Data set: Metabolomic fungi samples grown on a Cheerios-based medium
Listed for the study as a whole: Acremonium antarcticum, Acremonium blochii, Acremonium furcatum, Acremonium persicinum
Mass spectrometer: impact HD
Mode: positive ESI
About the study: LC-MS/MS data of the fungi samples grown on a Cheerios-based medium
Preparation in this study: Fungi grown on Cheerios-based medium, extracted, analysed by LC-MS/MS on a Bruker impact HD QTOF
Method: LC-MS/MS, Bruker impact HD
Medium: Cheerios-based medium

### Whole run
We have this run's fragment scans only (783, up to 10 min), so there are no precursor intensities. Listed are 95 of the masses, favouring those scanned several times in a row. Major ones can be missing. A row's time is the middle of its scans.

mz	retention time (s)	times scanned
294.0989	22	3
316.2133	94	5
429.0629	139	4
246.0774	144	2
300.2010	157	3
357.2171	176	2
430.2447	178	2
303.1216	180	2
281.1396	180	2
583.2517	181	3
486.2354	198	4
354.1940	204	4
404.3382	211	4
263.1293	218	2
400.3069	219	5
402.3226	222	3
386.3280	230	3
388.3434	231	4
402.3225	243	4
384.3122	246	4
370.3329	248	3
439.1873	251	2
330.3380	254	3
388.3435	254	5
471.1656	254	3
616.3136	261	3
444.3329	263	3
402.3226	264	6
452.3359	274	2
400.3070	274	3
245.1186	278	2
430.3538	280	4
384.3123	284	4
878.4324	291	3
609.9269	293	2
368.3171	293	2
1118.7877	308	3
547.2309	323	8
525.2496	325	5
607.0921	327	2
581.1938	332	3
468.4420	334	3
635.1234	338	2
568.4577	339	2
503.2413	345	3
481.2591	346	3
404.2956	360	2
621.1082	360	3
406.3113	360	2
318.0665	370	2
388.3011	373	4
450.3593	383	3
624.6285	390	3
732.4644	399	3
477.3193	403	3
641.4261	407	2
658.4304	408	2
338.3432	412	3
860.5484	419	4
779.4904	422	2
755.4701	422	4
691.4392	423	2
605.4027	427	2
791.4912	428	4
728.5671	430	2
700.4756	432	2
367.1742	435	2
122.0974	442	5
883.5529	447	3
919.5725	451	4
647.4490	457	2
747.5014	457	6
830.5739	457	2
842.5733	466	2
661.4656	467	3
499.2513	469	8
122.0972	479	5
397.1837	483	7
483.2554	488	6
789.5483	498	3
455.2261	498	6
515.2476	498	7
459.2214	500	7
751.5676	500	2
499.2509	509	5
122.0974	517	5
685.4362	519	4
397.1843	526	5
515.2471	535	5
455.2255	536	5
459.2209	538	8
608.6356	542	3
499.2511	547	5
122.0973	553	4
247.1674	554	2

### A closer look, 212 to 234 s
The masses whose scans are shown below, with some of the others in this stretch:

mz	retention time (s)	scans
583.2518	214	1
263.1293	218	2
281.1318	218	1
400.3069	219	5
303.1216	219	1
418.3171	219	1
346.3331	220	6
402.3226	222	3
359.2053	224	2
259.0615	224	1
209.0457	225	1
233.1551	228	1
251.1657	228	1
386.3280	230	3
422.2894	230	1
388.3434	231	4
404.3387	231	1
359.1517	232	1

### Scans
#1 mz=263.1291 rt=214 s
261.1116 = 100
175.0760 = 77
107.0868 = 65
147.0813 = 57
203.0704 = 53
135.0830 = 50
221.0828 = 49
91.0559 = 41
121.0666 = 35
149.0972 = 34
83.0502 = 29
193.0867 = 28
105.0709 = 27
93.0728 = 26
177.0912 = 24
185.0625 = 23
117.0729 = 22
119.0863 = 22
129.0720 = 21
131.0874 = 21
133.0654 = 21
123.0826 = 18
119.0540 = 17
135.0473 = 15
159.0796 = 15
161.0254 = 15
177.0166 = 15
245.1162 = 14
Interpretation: Ion C15H19O4+, likely [M+H]+ of C15H18O4; structure open.
Peaks: 221.0828 C12H13O4+; 193.0867 C11H13O3+; 175.0760 C11H11O2+; 161.0254 C9H5O3+; 149.0972 C10H13O+; 147.0813 C10H11O+; 133.0654 C9H9O+; 131.0874 C10H11+; 121.0666 C8H9O+; 119.0863 C9H11+; 107.0868 C8H11+; 105.0709 C8H9+; 83.0502 C5H7O+
Chance of each structure for C15H18O4 [M+H]+: CC=CC(=O)C1C(=O)OC(C)(C=CC=CCC)C1=O, p=0.14; Cyclogregatin, CCC=CC=CC1(C)OC2=C(C(=O)CC(C)O2)C1=O, p=0.10; none of these, p=0.76

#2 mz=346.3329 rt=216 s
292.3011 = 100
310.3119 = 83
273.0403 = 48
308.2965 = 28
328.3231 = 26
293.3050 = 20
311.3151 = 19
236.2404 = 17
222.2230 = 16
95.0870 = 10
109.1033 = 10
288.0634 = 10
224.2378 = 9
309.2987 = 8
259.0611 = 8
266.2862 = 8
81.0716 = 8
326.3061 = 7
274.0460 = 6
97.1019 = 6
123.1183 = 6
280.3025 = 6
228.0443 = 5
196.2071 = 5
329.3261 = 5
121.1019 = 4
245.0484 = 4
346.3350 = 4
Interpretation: Ion C20H44NO3+, likely [M+H]+ of C20H43NO3; structure open.
Peaks: 346.3350 precursor; 328.3231 C20H42NO2+; 310.3119 C20H40NO+; 292.3011 C20H38N+; 280.3025 C19H38N+; 266.2862 C18H36N+; 123.1183 C9H15+; 121.1019 C9H13+; 97.1019 C7H13+; 95.0870 C7H11+

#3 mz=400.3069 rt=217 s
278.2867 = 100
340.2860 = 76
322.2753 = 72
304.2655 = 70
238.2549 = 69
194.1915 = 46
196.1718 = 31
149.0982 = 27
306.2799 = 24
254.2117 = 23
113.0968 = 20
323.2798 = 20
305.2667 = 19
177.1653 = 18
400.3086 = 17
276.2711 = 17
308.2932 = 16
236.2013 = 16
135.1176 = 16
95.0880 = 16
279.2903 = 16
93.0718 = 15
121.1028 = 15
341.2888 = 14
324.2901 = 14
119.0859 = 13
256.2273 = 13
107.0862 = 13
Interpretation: Best ion formula, uncertain: C22H42NO5+.
Peaks: 400.3086 precursor; 340.2860 C20H38NO3+; 322.2753 C20H36NO2+; 306.2799 C20H36NO+; 304.2655 C20H34NO+; 278.2867 C19H36N+; 276.2711 C19H34N+; 238.2549 C16H32N+; 196.1718 C12H22NO+; 194.1915 C13H24N+; 177.1653 C13H21+; 149.0982 C10H13O+; 135.1176 C10H15+; 121.1028 C9H13+; 119.0859 C9H11+; 113.0968 C7H13O+; 107.0862 C8H11+

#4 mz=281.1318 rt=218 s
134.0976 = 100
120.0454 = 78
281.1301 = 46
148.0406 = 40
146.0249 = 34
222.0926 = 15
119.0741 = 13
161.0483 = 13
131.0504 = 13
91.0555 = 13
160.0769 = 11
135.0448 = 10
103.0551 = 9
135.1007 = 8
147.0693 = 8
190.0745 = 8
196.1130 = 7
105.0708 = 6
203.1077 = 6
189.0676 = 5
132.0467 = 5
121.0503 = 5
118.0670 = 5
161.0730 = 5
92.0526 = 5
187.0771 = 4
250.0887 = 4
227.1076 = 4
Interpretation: cyclopeptine, CN1C(=O)c2ccccc2NC(=O)C1Cc1ccccc1; C17H16N2O2, [M+H]+. No standard was run.
Peaks: 281.1301 precursor; 250.0887 C16H12NO2+; 222.0926 C15H12NO+; 203.1077 C13H15O2+; 196.1130 C14H14N+; 189.0676 C10H9N2O2+ (*C1C(=O)Nc2ccccc2C(=O)N1C); 187.0771 C12H11O2+; 161.0730 C9H9N2O+; 161.0483 C9H7NO2+•; 160.0769 C10H10NO+; 148.0406 C8H6NO2+; 135.0448 C8H7O2+; 134.0976 C9H12N+; 131.0504 C9H7O+; 120.0454 C7H6NO+; 119.0741 C8H9N+•; 118.0670 C8H8N+; 105.0708 C8H9+; 103.0551 C8H7+; 91.0555 C7H7+ benzyl/tropylium
Chance of each structure for C17H16N2O2 [M+H]+: cyclopeptine, CN1C(=O)c2ccccc2NC(=O)C1Cc1ccccc1, p=0.93; none of these, p=0.07

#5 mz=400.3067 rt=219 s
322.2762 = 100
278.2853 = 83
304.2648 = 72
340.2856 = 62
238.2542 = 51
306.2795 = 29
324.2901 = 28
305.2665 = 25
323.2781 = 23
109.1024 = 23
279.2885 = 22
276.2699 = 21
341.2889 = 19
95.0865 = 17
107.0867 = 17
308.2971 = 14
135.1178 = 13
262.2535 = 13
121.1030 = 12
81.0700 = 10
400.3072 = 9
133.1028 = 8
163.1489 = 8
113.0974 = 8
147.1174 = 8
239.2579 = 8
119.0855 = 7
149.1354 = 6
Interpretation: Best ion formula, uncertain: C22H42NO5+.
Peaks: 400.3072 precursor; 340.2856 C20H38NO3+; 322.2762 C20H36NO2+; 308.2971 C20H38NO+; 304.2648 C20H34NO+; 278.2853 C19H36N+; 276.2699 C19H34N+; 238.2542 C16H32N+; 163.1489 C12H19+; 147.1174 C11H15+; 135.1178 C10H15+; 133.1028 C10H13+; 121.1030 C9H13+; 119.0855 C9H11+; 113.0974 C7H13O+; 109.1024 C8H13+; 107.0867 C8H11+; 95.0865 C7H11+; 81.0700 C6H9+

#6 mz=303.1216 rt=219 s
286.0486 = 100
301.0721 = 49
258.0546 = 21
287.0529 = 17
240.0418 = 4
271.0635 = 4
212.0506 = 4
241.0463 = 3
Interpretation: Composition C15H20NaO5+; not identified further. This ion alone may not settle the call. Much of the strong signal is not assigned to this ion.

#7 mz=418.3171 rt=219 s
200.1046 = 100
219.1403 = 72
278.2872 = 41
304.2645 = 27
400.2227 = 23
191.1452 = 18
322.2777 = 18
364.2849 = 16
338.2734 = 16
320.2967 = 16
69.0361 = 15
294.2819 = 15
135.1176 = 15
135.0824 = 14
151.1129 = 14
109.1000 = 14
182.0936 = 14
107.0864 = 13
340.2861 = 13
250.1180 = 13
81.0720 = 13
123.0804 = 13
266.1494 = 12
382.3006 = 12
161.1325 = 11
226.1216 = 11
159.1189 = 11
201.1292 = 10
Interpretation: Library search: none. Formula: undetermined. Mass differences fit 3 H2O to 364.2849. By mass alone: 151.1129 C10H15O+, 135.1176 C10H15+, 107.0864 C8H11+.

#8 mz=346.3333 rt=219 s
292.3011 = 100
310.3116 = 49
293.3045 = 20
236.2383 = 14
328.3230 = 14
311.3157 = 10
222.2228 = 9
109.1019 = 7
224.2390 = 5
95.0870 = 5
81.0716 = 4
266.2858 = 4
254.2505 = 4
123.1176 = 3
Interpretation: Ion C20H44NO3+, likely [M+H]+ of C20H43NO3; structure open.
Peaks: 328.3230 C20H42NO2+; 310.3116 C20H40NO+; 292.3011 C20H38N+; 266.2858 C18H36N+; 109.1019 C8H13+; 95.0870 C7H11+

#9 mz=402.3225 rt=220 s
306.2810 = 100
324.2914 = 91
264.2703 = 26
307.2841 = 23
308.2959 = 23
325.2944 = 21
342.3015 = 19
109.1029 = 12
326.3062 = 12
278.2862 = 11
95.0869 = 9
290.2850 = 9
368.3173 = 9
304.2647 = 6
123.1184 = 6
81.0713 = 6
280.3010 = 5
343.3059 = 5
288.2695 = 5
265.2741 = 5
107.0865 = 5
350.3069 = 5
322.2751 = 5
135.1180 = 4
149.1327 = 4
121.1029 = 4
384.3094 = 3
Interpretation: Ion C22H44NO5+, likely [M+H]+ of C22H43NO5; structure open.
Peaks: 342.3015 C20H40NO3+; 326.3062 C20H40NO2+; 324.2914 C20H38NO2+; 322.2751 C20H36NO2+; 308.2959 C20H38NO+; 306.2810 C20H36NO+; 304.2647 C20H34NO+; 290.2850 C20H36N+; 288.2695 C20H34N+; 280.3010 C19H38N+; 278.2862 C19H36N+; 264.2703 C18H34N+; 135.1180 C10H15+; 123.1184 C9H15+; 109.1029 C8H13+; 107.0865 C8H11+; 95.0869 C7H11+; 81.0713 C6H9+

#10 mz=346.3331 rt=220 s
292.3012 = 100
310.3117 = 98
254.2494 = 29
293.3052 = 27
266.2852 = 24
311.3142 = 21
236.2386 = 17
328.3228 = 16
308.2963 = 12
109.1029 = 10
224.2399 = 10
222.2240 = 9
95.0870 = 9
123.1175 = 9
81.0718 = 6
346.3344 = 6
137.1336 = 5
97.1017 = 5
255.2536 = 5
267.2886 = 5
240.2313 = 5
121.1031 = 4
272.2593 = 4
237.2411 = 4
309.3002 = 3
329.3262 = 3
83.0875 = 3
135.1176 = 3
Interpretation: Ion C20H44NO3+, likely [M+H]+ of C20H43NO3; structure open.
Peaks: 346.3344 precursor; 328.3228 C20H42NO2+; 310.3117 C20H40NO+; 292.3012 C20H38N+; 266.2852 C18H36N+; 137.1336 C10H17+; 123.1175 C9H15+; 109.1029 C8H13+; 97.1017 C7H13+; 95.0870 C7H11+

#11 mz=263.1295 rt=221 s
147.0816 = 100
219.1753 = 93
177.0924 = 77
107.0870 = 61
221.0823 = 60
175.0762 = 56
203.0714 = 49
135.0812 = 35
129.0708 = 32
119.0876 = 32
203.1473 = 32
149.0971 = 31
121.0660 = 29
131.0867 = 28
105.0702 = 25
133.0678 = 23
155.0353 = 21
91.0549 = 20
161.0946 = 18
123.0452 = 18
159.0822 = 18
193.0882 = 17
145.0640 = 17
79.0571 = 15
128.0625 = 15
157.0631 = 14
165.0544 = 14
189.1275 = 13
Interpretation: Ion C15H19O4+, likely [M+H]+ of C15H18O4; structure open.
Peaks: 221.0823 C12H13O4+; 203.0714 C12H11O3+; 193.0882 C11H13O3+; 177.0924 C11H13O2+; 175.0762 C11H11O2+; 159.0822 C11H11O+; 155.0353 C7H7O4+; 149.0971 C10H13O+; 147.0816 C10H11O+; 135.0812 C9H11O+; 131.0867 C10H11+; 129.0708 C10H9+; 128.0625 C10H8+•; 121.0660 C8H9O+; 107.0870 C8H11+; 105.0702 C8H9+; 91.0549 C7H7+
Chance of each structure for C15H18O4 [M+H]+: CC=CC(=O)C1C(=O)OC(C)(C=CC=CCC)C1=O, p=0.14; Cyclogregatin, CCC=CC=CC1(C)OC2=C(C(=O)CC(C)O2)C1=O, p=0.10; none of these, p=0.76

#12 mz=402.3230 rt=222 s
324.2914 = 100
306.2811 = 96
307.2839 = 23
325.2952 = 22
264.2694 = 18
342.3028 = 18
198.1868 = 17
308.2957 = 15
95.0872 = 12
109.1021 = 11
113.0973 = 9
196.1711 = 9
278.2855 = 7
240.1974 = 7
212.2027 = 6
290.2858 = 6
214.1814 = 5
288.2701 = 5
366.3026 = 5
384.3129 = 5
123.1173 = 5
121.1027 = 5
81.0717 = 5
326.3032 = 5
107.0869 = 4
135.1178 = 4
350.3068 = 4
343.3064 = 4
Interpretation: Ion C22H44NO5+, likely [M+H]+ of C22H43NO5; structure open.
Peaks: 384.3129 C22H42NO4+; 366.3026 C22H40NO3+; 342.3028 C20H40NO3+; 324.2914 C20H38NO2+; 308.2957 C20H38NO+; 306.2811 C20H36NO+; 290.2858 C20H36N+; 288.2701 C20H34N+; 278.2855 C19H36N+; 264.2694 C18H34N+; 240.1974 C14H26NO2+; 214.1814 C12H24NO2+; 212.2027 C13H26NO+; 198.1868 C12H24NO+; 196.1711 C12H22NO+; 135.1178 C10H15+; 123.1173 C9H15+; 121.1027 C9H13+; 113.0973 C7H13O+; 109.1021 C8H13+; 107.0869 C8H11+; 95.0872 C7H11+

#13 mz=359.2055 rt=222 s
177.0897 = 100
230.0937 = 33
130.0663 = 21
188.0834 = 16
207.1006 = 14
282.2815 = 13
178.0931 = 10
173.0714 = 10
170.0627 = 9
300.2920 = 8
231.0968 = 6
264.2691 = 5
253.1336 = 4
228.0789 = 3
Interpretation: Best ion formula, uncertain: C22H31O2S+. This scan alone may not settle the call.

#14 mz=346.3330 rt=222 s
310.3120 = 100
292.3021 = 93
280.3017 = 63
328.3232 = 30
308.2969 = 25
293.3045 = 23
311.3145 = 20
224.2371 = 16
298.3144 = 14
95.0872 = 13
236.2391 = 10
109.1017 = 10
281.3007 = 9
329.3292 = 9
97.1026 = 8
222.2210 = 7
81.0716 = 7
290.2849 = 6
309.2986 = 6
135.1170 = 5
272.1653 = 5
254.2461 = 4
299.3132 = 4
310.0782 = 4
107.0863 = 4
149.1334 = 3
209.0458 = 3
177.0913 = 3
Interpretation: Ion C20H44NO3+, likely [M+H]+ of C20H43NO3; structure open.
Peaks: 328.3232 C20H42NO2+; 310.3120 C20H40NO+; 292.3021 C20H38N+; 280.3017 C19H38N+; 135.1170 C10H15+; 109.1017 C8H13+; 97.1026 C7H13+; 95.0872 C7H11+

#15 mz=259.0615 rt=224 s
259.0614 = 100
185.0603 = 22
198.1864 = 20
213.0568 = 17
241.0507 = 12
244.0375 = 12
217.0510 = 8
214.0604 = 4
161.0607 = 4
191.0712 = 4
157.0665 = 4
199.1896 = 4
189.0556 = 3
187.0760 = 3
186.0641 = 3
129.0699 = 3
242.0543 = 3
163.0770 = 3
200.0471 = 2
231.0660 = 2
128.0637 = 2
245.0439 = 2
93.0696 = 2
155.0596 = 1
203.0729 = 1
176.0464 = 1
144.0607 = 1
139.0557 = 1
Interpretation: Ion C14H11O5+, likely [M+H]+ of C14H10O5; structure open.
Peaks: 259.0614 precursor; 244.0375 C13H8O5+•; 241.0507 C14H9O4+; 231.0660 C13H11O4+; 217.0510 C12H9O4+; 213.0568 C13H9O3+; 189.0556 C11H9O3+; 187.0760 C12H11O2+; 185.0603 C12H9O2+; 161.0607 C10H9O2+; 157.0665 C11H9O+; 139.0557 C11H7+; 129.0699 C10H9+

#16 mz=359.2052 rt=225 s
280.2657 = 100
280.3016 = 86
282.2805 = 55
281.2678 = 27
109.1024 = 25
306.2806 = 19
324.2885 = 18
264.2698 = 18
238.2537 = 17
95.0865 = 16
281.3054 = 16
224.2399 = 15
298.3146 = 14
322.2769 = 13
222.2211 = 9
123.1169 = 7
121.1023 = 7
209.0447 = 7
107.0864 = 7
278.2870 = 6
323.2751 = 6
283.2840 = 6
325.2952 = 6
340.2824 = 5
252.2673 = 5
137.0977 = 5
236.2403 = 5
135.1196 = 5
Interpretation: Best ion formula, uncertain: C22H31O2S+. Much of the strong signal is not assigned to this ion.

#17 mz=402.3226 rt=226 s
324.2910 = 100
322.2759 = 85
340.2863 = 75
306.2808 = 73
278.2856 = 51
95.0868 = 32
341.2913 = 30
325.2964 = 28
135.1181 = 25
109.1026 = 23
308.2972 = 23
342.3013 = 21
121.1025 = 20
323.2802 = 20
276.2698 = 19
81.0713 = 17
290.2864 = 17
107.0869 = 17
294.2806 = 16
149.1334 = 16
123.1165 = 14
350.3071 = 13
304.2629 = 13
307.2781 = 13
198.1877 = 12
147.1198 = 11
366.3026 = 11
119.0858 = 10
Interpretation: Ion C22H44NO5+, likely [M+H]+ of C22H43NO5; structure open. This scan alone may not settle the call.
Peaks: 366.3026 C22H40NO3+; 342.3013 C20H40NO3+; 340.2863 C20H38NO3+; 324.2910 C20H38NO2+; 322.2759 C20H36NO2+; 308.2972 C20H38NO+; 306.2808 C20H36NO+; 294.2806 C19H36NO+; 290.2864 C20H36N+; 278.2856 C19H36N+; 276.2698 C19H34N+; 198.1877 C12H24NO+; 149.1334 C11H17+; 135.1181 C10H15+; 121.1025 C9H13+; 119.0858 C9H11+; 109.1026 C8H13+; 107.0869 C8H11+; 95.0868 C7H11+; 81.0713 C6H9+

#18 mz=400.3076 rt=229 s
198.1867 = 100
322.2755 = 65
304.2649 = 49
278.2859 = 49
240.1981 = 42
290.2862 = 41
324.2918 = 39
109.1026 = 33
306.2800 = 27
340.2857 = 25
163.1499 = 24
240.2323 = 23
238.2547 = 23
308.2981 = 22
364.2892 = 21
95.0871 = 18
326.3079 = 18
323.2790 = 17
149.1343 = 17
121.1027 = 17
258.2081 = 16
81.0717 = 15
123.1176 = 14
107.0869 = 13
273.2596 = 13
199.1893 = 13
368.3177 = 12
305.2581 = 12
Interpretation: Composition C22H42NO5+; not identified further.
Peaks: 364.2892 C22H38NO3+; 340.2857 C20H38NO3+; 326.3079 C20H40NO2+; 324.2918 C20H38NO2+; 322.2755 C20H36NO2+; 308.2981 C20H38NO+; 306.2800 C20H36NO+; 304.2649 C20H34NO+; 290.2862 C20H36N+; 278.2859 C19H36N+; 273.2596 C20H33+; 258.2081 C14H28NO3+; 240.1981 C14H26NO2+; 238.2547 C16H32N+; 198.1867 C12H24NO+; 163.1499 C12H19+; 149.1343 C11H17+; 123.1176 C9H15+; 121.1027 C9H13+; 109.1026 C8H13+; 107.0869 C8H11+; 95.0871 C7H11+

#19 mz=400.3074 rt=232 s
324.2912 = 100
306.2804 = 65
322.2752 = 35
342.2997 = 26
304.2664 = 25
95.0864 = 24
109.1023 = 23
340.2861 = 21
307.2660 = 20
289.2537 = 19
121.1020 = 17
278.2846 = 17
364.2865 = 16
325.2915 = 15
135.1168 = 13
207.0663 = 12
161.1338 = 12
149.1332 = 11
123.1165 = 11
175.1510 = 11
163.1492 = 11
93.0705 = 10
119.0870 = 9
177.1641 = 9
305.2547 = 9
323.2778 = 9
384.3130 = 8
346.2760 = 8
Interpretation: Ion C22H42NO5+, likely [M+H]+ of C22H41NO5; structure open.
Peaks: 364.2865 C22H38NO3+; 346.2760 C22H36NO2+; 340.2861 C20H38NO3+; 324.2912 C20H38NO2+; 322.2752 C20H36NO2+; 307.2660 C20H35O2+; 306.2804 C20H36NO+; 304.2664 C20H34NO+; 289.2537 C20H33O+; 163.1492 C12H19+; 161.1338 C12H17+; 149.1332 C11H17+; 121.1020 C9H13+; 119.0870 C9H11+; 109.1023 C8H13+; 95.0864 C7H11+; 93.0705 C7H9+

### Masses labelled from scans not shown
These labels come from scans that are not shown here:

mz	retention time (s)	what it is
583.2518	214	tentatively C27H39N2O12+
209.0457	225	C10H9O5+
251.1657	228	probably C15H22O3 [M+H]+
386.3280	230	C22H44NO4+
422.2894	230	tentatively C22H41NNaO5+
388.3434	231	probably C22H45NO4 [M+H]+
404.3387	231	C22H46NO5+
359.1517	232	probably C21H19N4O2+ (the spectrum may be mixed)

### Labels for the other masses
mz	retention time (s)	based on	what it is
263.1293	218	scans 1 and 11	probably C15H18O4 [M+H]+
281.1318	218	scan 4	cyclopeptine, C17H16N2O2 [M+H]+
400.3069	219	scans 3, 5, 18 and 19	probably C22H41NO5 [M+H]+
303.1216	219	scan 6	probably C15H20NaO5+ (the spectrum may be mixed)
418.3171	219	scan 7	unknown
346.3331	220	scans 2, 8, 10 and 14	probably C20H43NO3 [M+H]+
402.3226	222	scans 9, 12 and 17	probably C22H43NO5 [M+H]+
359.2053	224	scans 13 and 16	tentatively C22H31O2S+
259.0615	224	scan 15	probably C14H10O5 [M+H]+
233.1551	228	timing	probably [M+H-H2O]+ of the molecule that gives 251.1657 (C15H22O3)

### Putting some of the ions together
- At 228 s, 2 masses probably come from one molecule, C15H22O3: 251.1657 [M+H]+ and 233.1551 [M+H-H2O]+.